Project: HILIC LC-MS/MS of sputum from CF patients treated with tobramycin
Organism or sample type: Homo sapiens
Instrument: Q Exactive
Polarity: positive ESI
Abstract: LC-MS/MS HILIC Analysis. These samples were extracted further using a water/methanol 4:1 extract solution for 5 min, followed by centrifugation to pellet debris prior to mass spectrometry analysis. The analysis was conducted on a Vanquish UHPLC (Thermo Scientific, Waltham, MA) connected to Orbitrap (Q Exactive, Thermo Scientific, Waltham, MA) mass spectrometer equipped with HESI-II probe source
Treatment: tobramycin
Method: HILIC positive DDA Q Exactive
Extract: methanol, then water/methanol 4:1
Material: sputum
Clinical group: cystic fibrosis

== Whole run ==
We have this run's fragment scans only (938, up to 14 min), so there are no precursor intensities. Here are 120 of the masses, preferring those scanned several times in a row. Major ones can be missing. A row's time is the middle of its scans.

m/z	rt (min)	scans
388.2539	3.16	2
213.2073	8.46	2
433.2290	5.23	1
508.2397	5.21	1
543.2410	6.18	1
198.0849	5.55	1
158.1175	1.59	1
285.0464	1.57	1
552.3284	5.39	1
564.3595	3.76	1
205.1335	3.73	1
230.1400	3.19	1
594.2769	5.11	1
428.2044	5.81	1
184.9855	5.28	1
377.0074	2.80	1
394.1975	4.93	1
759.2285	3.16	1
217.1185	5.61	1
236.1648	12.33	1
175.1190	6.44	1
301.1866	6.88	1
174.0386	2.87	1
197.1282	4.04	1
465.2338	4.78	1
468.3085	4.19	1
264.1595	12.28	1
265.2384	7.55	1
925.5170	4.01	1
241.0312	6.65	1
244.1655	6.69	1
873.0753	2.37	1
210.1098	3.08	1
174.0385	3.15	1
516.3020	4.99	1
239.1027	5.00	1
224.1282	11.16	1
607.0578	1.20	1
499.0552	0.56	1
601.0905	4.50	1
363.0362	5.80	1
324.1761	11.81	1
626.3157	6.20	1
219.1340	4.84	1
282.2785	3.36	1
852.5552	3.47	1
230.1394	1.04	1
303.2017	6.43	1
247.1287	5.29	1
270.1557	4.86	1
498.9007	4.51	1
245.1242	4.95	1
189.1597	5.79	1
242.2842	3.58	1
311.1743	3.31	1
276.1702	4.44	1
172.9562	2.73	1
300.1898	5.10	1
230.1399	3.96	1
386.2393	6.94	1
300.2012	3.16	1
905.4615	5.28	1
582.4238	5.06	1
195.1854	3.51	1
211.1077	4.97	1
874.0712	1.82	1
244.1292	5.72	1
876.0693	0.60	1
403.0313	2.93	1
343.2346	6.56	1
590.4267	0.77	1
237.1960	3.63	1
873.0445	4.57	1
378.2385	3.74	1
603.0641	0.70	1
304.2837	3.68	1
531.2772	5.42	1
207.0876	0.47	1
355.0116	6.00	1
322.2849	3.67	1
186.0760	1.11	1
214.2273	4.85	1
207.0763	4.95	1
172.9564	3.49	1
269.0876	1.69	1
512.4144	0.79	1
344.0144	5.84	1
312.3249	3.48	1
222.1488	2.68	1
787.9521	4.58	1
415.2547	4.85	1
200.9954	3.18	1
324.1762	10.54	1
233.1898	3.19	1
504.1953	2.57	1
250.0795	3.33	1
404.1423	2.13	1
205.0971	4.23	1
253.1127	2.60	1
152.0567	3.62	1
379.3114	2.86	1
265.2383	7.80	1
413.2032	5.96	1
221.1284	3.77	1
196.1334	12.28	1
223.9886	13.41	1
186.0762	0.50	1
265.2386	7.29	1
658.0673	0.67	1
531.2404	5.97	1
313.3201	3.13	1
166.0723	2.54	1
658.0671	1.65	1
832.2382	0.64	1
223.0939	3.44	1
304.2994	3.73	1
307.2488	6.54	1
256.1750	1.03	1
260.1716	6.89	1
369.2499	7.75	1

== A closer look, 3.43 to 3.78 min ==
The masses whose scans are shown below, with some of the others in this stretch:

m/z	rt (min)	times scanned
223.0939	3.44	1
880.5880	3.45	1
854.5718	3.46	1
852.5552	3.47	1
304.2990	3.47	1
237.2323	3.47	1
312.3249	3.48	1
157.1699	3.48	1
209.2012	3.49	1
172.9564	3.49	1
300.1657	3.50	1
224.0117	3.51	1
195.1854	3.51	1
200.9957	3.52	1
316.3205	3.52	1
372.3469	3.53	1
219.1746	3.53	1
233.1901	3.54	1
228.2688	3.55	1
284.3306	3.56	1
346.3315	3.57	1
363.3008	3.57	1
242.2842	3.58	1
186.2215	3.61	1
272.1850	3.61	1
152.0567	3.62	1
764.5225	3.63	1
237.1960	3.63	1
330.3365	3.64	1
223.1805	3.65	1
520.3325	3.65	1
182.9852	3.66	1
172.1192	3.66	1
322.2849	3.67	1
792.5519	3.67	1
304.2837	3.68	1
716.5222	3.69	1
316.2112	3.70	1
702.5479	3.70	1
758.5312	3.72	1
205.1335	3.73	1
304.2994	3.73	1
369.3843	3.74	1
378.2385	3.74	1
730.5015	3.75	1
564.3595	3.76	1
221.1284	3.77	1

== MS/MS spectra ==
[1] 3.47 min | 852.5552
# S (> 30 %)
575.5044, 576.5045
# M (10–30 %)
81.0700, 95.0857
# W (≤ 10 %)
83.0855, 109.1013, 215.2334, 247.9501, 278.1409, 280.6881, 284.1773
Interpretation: Low-mass fragments fit 109.1013 C8H13+, 95.0857 C7H11+, 81.0700 C6H9+. Formula: undetermined. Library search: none.

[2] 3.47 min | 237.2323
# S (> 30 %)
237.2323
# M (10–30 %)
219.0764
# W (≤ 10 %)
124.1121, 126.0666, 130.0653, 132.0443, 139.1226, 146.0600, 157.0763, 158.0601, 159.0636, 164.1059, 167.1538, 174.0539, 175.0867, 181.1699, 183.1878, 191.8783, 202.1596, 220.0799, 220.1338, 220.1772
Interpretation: Low-mass fragments fit 167.1538 C10H19N2+, 139.1226 C8H15N2+, 124.1121 C8H14N+. Formula: undetermined. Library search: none.

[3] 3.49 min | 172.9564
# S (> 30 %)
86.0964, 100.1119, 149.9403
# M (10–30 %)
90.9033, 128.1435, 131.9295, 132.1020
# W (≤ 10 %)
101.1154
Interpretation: Likely inorganic or metal-containing ion.

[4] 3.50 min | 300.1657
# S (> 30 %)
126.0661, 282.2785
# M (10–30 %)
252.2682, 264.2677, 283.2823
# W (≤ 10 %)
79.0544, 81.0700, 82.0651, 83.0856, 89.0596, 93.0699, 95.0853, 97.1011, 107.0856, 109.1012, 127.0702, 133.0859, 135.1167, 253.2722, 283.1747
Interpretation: Low-mass fragments fit 126.0661 C5H8N3O+, 95.0853 C7H11+, 89.0596 C4H9O2+, 83.0856 C6H11+, 81.0700 C6H9+. Formula: undetermined. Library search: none.

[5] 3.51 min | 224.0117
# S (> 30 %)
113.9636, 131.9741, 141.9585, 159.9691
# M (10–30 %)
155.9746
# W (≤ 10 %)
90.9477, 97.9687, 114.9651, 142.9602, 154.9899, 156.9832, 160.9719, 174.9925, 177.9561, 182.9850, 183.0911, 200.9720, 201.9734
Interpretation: Likely inorganic or metal-containing ion.

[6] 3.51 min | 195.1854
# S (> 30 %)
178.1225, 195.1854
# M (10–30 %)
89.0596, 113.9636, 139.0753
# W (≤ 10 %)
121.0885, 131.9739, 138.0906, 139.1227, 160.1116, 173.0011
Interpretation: Formula: undetermined. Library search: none.

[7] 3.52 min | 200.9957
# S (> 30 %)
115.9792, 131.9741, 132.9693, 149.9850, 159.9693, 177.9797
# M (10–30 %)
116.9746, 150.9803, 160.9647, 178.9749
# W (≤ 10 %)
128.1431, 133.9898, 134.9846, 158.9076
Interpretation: Likely inorganic or metal-containing ion.

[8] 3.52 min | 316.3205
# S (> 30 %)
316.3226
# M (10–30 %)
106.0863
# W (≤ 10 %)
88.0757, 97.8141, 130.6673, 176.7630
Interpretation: Composition C19H42NO2+; not identified further.

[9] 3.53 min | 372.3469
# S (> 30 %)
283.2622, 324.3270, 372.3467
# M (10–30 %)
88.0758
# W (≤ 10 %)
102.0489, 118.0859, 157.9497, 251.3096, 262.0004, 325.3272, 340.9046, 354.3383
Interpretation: Ion formula probably C22H46NO3+.
Assigned peaks:
  372.3467: C22H46NO3+ (precursor)
  324.3270: C21H42NO+ loss of CH4O2
  283.2622: C18H35O2+ loss of C4H11NO
  118.0859: C5H12NO2+
  88.0758: C4H10NO+
Chance of each structure for C22H45NO3 [M+H]+:
  N,N-bis(2-hydroxyethyl)octadec-9-en-1-amine oxide, CCCCCCCCC=CCCCCCCCC[N+]([O-])(CCO)CCO 53%
  other 47%

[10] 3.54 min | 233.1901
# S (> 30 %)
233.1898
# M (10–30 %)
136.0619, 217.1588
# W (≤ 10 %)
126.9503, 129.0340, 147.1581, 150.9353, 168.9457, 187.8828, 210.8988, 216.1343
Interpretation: Ion formula probably C16H25O+. This scan alone may not settle the call.

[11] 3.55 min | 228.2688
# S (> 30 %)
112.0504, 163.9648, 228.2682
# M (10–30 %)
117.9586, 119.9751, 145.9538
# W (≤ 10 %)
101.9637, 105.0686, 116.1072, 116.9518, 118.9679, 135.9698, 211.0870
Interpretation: Ion formula probably C15H34N+. This scan alone may not settle the call.

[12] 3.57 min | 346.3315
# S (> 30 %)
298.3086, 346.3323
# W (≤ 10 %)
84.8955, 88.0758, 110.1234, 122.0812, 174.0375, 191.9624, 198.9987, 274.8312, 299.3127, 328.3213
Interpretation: Losses from the precursor: H2O to 328.3213. Low-mass fragments fit 122.0812 C4H12NO3+, 88.0758 C4H10NO+. Formula: undetermined. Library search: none.

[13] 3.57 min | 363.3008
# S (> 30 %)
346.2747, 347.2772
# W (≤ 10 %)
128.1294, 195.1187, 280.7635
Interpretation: Ion formula probably C22H39N2O2+.
Assigned peaks:
  346.2747: C22H36NO2+ loss of NH3

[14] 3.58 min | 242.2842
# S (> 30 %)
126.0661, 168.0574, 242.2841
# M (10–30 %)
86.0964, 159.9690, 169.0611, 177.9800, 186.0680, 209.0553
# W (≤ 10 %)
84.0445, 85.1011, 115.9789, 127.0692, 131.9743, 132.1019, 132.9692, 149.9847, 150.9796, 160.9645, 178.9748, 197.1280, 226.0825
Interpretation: Composition C16H36N+; not identified further. This scan alone may not settle the call. Much of the strong signal is not assigned to this ion.

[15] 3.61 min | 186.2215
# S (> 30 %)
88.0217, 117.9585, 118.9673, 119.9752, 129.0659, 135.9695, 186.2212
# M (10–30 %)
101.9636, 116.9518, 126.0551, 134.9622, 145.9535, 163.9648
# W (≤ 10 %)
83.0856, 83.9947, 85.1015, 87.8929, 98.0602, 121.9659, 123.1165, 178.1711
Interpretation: Ion formula probably C12H28N+. This scan alone may not settle the call. Much of the strong signal is not assigned to this ion.

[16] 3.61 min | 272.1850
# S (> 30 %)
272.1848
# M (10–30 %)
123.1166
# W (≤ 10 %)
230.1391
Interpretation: Ion formula probably C14H26NO4+. This scan alone may not settle the call.
Assigned peaks:
  272.1848: C14H26NO4+ (precursor)
  230.1391: C11H20NO4+ loss of C3H6
  123.1166: C9H15+ loss of C5H11NO4

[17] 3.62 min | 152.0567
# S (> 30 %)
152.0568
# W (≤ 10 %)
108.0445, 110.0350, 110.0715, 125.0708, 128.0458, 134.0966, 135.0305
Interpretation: Composition C5H6N5O+; not identified further.

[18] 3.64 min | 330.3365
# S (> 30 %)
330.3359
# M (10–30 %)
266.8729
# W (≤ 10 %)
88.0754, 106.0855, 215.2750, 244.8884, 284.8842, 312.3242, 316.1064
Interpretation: Composition C20H44NO2+; not identified further. This scan alone may not settle the call.

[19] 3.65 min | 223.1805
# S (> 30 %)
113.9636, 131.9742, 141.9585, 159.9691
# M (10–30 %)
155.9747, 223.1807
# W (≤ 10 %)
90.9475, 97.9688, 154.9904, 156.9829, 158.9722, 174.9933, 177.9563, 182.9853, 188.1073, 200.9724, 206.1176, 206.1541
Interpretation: Likely inorganic or metal-containing ion.

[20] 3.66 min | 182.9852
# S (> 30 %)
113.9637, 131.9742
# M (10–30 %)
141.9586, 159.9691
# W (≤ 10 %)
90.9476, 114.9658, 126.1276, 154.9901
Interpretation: Likely inorganic or metal-containing ion.

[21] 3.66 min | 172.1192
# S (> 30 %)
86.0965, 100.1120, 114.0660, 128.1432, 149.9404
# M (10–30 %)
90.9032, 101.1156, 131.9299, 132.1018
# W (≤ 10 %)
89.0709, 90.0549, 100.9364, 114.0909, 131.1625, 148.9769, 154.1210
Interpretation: Low-mass fragments fit 132.1018 C6H14NO2+, 114.0909 C6H12NO+, 114.0660 C4H8N3O+, 100.1120 C6H14N+, 89.0709 C3H9N2O+. Formula: undetermined. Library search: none.

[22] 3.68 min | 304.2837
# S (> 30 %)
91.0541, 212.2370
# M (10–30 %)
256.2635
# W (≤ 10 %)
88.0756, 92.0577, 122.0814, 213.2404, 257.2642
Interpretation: Ion formula probably C17H38NO3+. This scan alone may not settle the call.
Assigned peaks:
  256.2635: C16H34NO+ loss of CH4O2
  212.2370: C14H30N+ loss of C3H8O3
  122.0814: C4H12NO3+ loss of C13H26
  91.0541: C7H7+
  88.0756: C4H10NO+

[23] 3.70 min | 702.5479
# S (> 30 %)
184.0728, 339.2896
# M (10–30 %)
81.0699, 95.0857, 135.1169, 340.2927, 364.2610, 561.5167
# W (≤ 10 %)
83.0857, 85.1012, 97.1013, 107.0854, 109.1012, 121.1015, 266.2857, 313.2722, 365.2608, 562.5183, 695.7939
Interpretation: Low-mass fragments fit 135.1169 C10H15+, 121.1015 C9H13+, 109.1012 C8H13+, 107.0854 C8H11+, 97.1013 C7H13+, 95.0857 C7H11+, 85.1012 C6H13+, 83.0857 C6H11+, 81.0699 C6H9+. Formula: undetermined. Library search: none.

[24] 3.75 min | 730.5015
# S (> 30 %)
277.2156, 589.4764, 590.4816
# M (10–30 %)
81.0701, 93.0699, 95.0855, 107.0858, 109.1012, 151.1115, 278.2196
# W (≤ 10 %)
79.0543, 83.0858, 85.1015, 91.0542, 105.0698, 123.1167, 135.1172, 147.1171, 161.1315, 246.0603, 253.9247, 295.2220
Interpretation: Ion formula probably C39H73NO9P+. Class: Glycerophospholipids. This scan alone may not settle the call.
Assigned peaks:
  590.4816: C37H67O3P+•
  277.2156: C18H29O2+
  161.1315: C12H17+
  151.1115: C10H15O+
  147.1171: C11H15+
  135.1172: C10H15+
  123.1167: C9H15+
  109.1012: C8H13+
  107.0858: C8H11+
  105.0698: C8H9+
  95.0855: C7H11+
  93.0699: C7H9+
  91.0542: C7H7+
  85.1015: C6H13+
  83.0858: C6H11+
  81.0701: C6H9+
  79.0543: C6H7+

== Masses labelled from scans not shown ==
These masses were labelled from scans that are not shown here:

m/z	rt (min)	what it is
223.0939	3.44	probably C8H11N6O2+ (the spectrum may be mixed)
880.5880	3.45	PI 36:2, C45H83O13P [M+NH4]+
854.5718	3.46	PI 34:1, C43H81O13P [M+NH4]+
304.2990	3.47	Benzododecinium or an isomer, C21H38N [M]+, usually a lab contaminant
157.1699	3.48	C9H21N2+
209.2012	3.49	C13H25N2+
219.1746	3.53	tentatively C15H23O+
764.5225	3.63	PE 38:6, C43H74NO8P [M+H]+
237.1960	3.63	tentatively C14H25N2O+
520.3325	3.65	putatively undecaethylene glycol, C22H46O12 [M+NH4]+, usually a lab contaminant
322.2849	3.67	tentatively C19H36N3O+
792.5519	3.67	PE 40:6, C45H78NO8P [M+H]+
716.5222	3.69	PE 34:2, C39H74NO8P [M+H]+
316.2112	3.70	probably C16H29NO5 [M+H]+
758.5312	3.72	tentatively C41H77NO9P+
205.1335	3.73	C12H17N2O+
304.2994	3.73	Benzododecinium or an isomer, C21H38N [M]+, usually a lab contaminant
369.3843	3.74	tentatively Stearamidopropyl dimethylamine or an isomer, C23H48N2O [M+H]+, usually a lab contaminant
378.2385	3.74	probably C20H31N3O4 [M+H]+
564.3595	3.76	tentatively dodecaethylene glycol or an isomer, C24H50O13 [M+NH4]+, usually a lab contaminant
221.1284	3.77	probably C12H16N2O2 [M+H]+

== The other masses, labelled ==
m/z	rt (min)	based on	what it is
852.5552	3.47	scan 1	unassigned
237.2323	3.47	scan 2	unassigned
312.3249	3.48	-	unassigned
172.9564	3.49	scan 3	probably an inorganic or metal-containing ion
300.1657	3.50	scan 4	unassigned
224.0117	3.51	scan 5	probably an inorganic or metal-containing ion
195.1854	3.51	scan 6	unassigned
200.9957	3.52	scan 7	probably an inorganic or metal-containing ion
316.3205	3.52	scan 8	C19H42NO2+
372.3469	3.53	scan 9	tentatively C22H46NO3+
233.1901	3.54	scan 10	tentatively C16H25O+
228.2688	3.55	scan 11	tentatively C15H34N+
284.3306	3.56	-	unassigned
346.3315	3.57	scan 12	unassigned
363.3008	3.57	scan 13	tentatively C22H39N2O2+
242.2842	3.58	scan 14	probably C16H36N+ (the spectrum may be mixed)
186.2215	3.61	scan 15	tentatively C12H28N+ (the spectrum may be mixed)
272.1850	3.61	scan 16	tentatively C14H26NO4+
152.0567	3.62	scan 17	probably C5H6N5O+
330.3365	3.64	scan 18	probably C20H44NO2+
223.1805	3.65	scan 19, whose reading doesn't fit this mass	unassigned
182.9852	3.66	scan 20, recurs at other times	probably an inorganic or metal-containing ion (perhaps background, or a peak's tail)
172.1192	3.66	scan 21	unassigned
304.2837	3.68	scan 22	tentatively C17H38NO3+
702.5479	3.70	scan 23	unassigned
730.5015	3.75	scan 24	tentatively C39H73NO9P+